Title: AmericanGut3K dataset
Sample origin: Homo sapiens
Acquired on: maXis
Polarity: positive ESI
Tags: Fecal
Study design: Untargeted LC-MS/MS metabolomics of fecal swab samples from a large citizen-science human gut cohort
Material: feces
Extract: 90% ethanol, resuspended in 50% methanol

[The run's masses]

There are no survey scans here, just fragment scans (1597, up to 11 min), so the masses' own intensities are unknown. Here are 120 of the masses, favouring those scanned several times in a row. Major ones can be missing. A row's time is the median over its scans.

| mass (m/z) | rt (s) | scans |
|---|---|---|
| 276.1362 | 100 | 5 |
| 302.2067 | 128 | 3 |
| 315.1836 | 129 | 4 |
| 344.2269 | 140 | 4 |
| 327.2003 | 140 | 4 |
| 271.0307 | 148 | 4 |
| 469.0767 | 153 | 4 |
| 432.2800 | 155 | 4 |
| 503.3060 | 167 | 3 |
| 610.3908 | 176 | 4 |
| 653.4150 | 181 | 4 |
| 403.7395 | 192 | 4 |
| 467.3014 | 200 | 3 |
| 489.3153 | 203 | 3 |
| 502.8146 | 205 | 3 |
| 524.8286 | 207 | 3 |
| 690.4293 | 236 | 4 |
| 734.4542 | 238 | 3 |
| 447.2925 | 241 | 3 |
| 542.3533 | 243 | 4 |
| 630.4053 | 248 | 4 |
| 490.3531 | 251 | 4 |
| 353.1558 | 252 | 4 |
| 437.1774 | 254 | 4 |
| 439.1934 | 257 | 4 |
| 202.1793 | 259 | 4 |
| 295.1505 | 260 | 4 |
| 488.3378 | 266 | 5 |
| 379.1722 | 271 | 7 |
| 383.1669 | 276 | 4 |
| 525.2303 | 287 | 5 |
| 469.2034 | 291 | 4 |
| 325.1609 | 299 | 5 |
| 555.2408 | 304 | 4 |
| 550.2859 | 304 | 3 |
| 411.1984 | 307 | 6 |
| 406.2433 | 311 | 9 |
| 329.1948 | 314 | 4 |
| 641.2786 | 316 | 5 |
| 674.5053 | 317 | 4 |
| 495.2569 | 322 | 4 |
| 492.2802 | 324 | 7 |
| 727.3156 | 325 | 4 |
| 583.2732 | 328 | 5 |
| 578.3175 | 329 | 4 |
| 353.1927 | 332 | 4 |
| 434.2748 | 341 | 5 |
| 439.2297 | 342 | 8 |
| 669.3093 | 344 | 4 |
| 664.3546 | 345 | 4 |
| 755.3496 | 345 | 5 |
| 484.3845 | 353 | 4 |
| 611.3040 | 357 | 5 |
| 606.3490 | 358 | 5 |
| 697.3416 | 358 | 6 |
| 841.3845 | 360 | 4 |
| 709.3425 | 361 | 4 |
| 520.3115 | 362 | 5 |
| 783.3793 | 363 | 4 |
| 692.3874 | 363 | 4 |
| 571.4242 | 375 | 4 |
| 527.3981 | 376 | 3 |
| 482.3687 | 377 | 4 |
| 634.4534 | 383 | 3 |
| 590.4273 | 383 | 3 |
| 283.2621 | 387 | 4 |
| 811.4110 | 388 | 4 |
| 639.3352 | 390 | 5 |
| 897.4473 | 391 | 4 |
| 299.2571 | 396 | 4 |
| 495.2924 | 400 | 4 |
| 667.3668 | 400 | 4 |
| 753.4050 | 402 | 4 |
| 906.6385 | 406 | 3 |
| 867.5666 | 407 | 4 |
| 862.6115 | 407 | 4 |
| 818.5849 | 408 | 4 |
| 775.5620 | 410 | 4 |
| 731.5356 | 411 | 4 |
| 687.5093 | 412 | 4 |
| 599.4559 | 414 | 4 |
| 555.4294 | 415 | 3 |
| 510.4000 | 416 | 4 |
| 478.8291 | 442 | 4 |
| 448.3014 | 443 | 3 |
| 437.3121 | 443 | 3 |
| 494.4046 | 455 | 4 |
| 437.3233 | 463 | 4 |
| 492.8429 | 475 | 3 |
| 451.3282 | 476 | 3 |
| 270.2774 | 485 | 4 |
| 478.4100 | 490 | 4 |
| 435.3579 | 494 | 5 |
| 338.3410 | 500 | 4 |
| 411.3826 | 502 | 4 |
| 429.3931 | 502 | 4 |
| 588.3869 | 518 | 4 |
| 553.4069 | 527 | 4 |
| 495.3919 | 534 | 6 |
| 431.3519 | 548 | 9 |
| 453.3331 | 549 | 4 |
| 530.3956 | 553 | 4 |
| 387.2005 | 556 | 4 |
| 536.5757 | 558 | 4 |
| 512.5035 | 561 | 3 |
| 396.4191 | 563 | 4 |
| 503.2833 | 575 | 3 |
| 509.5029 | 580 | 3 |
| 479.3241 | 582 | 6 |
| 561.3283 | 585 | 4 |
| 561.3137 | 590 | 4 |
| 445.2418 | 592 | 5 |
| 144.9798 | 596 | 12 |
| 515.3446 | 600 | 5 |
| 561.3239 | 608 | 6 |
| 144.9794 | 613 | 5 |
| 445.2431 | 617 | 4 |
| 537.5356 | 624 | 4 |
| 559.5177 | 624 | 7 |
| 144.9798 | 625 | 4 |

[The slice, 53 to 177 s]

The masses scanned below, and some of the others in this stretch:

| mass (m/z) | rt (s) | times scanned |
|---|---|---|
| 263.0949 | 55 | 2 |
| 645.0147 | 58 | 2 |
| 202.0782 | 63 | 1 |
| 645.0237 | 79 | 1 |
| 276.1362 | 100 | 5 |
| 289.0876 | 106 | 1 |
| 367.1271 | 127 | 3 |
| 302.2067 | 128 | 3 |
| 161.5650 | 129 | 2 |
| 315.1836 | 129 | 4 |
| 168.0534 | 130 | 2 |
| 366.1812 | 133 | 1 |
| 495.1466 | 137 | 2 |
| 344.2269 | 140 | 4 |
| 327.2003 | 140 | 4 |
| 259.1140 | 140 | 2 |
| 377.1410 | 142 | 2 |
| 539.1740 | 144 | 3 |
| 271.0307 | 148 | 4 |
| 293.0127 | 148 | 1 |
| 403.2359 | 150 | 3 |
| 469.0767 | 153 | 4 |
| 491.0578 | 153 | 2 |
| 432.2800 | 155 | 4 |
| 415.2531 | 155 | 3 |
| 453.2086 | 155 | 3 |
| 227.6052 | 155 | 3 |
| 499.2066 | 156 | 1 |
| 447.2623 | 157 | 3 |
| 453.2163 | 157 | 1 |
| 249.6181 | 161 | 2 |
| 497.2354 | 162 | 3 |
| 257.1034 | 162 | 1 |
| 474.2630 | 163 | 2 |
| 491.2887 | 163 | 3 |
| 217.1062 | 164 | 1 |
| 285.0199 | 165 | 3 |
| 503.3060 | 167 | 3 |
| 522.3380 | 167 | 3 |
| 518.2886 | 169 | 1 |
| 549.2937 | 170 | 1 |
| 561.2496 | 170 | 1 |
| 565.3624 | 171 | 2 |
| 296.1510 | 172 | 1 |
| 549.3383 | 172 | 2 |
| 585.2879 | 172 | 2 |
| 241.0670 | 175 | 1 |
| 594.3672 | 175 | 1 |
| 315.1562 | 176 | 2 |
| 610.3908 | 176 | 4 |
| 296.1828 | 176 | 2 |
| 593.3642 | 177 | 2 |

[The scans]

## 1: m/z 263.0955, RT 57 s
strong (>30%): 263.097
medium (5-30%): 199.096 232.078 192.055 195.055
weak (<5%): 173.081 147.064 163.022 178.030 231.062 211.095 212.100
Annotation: The ion is C12H15N4OS+. A better scan would help confirm this.

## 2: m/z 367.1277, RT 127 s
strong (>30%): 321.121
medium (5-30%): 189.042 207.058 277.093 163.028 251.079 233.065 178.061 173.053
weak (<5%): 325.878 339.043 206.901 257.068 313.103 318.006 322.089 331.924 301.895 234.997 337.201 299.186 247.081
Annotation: Tentative composition C20H19N2O5+. A better scan would help confirm this.
Annotated peaks: m/z 321.121 C19H17N2O3+; m/z 277.093 C14H15NO5+•; m/z 189.042 C10H7NO3+•

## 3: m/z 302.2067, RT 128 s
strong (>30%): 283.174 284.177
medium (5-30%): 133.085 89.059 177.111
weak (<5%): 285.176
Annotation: Reads as magnesium adduct ion (MgC16H31O2Na+).

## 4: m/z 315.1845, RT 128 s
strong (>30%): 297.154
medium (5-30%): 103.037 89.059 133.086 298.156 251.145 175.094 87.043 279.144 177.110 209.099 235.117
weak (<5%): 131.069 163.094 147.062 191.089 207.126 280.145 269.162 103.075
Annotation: Reads as magnesium adduct ion (MgC15H31O3S+).

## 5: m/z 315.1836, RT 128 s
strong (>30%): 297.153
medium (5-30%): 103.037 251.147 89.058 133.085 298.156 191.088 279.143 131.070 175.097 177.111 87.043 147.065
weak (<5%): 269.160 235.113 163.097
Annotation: Reads as magnesium adduct ion (MgC15H31O3S+).

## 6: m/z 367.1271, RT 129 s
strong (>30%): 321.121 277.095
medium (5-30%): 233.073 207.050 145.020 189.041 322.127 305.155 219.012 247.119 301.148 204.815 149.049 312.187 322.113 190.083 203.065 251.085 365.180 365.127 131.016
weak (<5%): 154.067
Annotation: Ion C20H19N2O5+, likely [M+H]+ of C20H18N2O5; structure open. A better scan would help confirm this.
Annotated peaks: m/z 321.121 C19H17N2O3+; m/z 277.095 C17H13N2O2+; m/z 203.065 C7H11N2O5+; m/z 189.041 C10H7NO3+•

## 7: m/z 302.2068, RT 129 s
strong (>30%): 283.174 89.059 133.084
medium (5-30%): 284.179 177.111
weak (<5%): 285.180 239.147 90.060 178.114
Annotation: Reads as magnesium adduct ion (MgC16H31O2Na+).

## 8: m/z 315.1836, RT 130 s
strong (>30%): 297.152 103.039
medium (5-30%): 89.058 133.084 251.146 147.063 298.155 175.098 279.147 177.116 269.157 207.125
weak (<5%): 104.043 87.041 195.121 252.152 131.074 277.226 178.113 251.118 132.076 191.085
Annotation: Reads as magnesium adduct ion (MgC15H31O3S+).

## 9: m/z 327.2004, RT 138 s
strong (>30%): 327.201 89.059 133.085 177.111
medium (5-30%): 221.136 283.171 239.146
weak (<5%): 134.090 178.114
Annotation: [M+H]+ of C14H30O8, probably heptaethylene glycol, OCCOCCOCCOCCOCCOCCOCCO. A better scan would help confirm this.
Annotated peaks: m/z 327.201 precursor; m/z 177.111 C8H17O4+ from *CCOCCOCCOCCO; m/z 89.059 C4H9O2+ from *CCOCCO
Ranked candidates for C14H30O8 [M+H]+: 0.73 heptaethylene glycol, OCCOCCOCCOCCOCCOCCOCCO; 0.27 other

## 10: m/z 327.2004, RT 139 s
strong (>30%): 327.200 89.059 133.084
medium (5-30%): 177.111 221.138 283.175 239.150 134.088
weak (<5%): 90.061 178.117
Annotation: C14H30O8, seen as [M+H]+; assigned to heptaethylene glycol, OCCOCCOCCOCCOCCOCCOCCO. Class: Organooxygen compounds. A better scan would help confirm this.
Annotated peaks: m/z 327.200 precursor; m/z 283.175 C12H27O7+; m/z 221.138 C10H21O5+ from *CCOCCOCCOCCOCCO; m/z 177.111 C8H17O4+ from *CCOCCOCCOCCO; m/z 89.059 C4H9O2+ from *CCOCCO
Ranked candidates for C14H30O8 [M+H]+: 0.92 heptaethylene glycol, OCCOCCOCCOCCOCCOCCOCCO; 0.08 other

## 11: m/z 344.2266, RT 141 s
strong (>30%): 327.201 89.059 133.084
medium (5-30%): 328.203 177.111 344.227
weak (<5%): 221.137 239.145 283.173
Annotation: Elutes with scan 9, and the two masses fit one molecule, C14H30O8, as [M+H]+ there and [M+NH4]+ here. C14H30O8, seen as [M+NH4]+; assigned to heptaethylene glycol, OCCOCCOCCOCCOCCOCCOCCO. Class: Organooxygen compounds.
Annotated peaks: m/z 344.227 precursor; m/z 327.201 C14H31O8+; m/z 177.111 C8H17O4+ from *CCOCCOCCOCCO; m/z 89.059 C4H9O2+ from *CCOCCO
Ranked candidates for C14H30O8 [M+NH4]+: 0.97 heptaethylene glycol, OCCOCCOCCOCCOCCOCCOCCO; 0.03 other

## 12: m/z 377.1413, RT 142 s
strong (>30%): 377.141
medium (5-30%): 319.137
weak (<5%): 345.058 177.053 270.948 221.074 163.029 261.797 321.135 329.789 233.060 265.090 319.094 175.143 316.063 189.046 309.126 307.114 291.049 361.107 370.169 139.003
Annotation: Tentative composition C14H26NaO10+. A better scan would help confirm this.

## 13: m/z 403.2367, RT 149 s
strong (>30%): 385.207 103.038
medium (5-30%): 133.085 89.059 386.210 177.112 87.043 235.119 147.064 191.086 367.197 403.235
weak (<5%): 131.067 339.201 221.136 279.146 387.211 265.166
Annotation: Reads as magnesium adduct ion (MgC14H36N4O6Na+).

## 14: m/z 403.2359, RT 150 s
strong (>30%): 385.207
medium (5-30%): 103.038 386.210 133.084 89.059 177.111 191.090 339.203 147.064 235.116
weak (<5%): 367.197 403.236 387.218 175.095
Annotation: Reads as magnesium adduct ion (MgC14H36N4O6Na+).

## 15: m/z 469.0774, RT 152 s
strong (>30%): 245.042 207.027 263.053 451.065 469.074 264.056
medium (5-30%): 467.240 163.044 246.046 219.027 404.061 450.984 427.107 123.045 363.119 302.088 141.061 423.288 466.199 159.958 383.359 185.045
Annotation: Mass differences fit H2O to 451.065. Fragments with one fitting formula: 123.045 C7H7O2+.

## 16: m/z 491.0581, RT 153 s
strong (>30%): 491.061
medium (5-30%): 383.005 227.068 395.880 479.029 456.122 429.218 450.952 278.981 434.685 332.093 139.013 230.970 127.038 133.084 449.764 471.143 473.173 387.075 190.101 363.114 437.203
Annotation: The ion is C23H16NaO11+. This ion alone may not settle the call.

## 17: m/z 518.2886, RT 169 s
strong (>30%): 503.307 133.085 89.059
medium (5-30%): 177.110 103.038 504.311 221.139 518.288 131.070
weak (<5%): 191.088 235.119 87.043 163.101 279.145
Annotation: Fragments with one fitting formula: 103.038 C4H7O3+, 89.059 C4H9O2+.

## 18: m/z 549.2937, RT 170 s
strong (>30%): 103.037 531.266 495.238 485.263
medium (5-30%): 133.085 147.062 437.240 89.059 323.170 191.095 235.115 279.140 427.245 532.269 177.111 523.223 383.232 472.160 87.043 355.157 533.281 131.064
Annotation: Fragments with one fitting formula: 89.059 C4H9O2+, 87.043 C4H7O2+.

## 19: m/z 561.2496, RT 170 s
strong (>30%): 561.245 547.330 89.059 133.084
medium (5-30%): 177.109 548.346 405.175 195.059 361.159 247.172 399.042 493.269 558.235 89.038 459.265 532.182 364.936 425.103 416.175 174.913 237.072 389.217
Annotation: Fragments with one fitting formula: 89.059 C4H9O2+, 89.038 C7H5+.

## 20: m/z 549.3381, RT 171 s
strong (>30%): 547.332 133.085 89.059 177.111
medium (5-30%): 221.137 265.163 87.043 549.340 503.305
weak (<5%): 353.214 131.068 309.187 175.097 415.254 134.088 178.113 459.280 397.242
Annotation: Fragments with one fitting formula: 89.059 C4H9O2+, 87.043 C4H7O2+.

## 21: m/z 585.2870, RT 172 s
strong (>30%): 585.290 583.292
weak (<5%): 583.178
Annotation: Tentative composition C24H50KO13+. A better scan would help confirm this.

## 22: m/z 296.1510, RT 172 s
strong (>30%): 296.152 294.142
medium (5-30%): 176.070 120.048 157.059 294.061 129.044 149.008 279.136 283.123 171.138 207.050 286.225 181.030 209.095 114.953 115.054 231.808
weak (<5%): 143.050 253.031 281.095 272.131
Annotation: Fragments with one fitting formula: 171.138 C10H19O2+, 129.044 C8H5N2+, 115.054 C9H7+.

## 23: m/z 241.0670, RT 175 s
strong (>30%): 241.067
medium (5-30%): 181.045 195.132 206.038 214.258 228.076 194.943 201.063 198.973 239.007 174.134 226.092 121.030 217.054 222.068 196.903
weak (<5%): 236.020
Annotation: The ion is C9H14NaO6+. A better scan would help confirm this.

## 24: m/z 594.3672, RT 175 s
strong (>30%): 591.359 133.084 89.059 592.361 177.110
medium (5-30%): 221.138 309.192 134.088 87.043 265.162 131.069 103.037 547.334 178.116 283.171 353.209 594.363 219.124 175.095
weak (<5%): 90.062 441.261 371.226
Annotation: Tentative composition C25H56NO14+. A better scan would help confirm this. Much of the strong signal is not assigned to this ion.

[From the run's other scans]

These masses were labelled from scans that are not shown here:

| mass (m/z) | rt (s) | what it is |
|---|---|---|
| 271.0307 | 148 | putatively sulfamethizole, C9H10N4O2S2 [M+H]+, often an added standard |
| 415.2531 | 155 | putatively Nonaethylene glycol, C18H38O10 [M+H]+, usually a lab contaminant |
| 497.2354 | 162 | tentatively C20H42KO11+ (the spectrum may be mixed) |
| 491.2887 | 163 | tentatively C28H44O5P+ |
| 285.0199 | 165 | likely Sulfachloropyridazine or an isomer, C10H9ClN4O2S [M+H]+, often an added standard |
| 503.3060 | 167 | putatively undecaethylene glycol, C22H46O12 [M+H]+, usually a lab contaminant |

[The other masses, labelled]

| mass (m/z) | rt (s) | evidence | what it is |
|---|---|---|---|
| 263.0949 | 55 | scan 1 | probably C12H15N4OS+ |
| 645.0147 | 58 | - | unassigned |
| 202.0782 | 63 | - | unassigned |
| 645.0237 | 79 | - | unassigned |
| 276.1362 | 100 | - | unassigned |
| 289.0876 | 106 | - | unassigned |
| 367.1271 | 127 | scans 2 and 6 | probably C20H18N2O5 [M+H]+ |
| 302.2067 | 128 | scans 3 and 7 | probably a magnesium adduct ion |
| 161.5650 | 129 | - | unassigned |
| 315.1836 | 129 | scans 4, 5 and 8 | probably a magnesium adduct ion |
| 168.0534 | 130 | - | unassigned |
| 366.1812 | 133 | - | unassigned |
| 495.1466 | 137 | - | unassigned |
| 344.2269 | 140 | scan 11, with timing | probably [M+NH4]+ of the molecule that gives 327.2003 (likely heptaethylene glycol), usually a lab contaminant |
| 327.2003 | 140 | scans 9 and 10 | likely heptaethylene glycol, C14H30O8 [M+H]+, usually a lab contaminant |
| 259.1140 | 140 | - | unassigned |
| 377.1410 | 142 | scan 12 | tentatively C14H26NaO10+ |
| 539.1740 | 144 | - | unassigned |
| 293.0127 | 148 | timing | probably [M+Na]+ of the molecule that gives 271.0307 (putatively sulfamethizole), often an added standard |
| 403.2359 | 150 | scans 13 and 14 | probably a magnesium adduct ion |
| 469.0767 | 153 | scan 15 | unassigned |
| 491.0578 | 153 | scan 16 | probably C23H16NaO11+ |
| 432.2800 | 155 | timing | probably [M+NH4]+ of the molecule that gives 415.2531 (putatively Nonaethylene glycol), usually a lab contaminant |
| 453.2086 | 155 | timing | probably [M+K]+ of the molecule that gives 415.2531 (putatively Nonaethylene glycol), usually a lab contaminant |
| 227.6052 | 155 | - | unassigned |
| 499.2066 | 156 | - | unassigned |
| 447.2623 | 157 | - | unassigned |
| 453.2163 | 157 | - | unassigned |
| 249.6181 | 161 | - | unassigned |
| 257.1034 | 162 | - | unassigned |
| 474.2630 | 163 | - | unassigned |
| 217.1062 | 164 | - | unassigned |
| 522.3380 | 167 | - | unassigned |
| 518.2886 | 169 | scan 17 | unassigned |
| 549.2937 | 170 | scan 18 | unassigned |
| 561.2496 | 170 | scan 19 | unassigned |
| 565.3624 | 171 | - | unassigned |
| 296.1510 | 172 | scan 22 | unassigned |
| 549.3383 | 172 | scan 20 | unassigned |
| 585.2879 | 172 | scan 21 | tentatively C24H50KO13+ |
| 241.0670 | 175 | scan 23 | probably C9H14NaO6+ |
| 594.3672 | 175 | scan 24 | tentatively C25H56NO14+ (the spectrum may be mixed) |
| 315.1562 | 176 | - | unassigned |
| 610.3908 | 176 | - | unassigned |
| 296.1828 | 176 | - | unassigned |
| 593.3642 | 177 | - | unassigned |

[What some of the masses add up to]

- At 140 s, 2 masses probably come from one molecule, likely heptaethylene glycol (C14H30O8), usually a lab contaminant: 327.2003 [M+H]+ and 344.2269 [M+NH4]+.
- At 148 s, 2 masses probably come from one molecule, putatively sulfamethizole (C9H10N4O2S2), often an added standard: 271.0307 [M+H]+ and 293.0127 [M+Na]+.
- At 155 s, 3 masses probably come from one molecule, putatively Nonaethylene glycol (C18H38O10), usually a lab contaminant: 415.2531 [M+H]+, 432.2800 [M+NH4]+ and 453.2086 [M+K]+.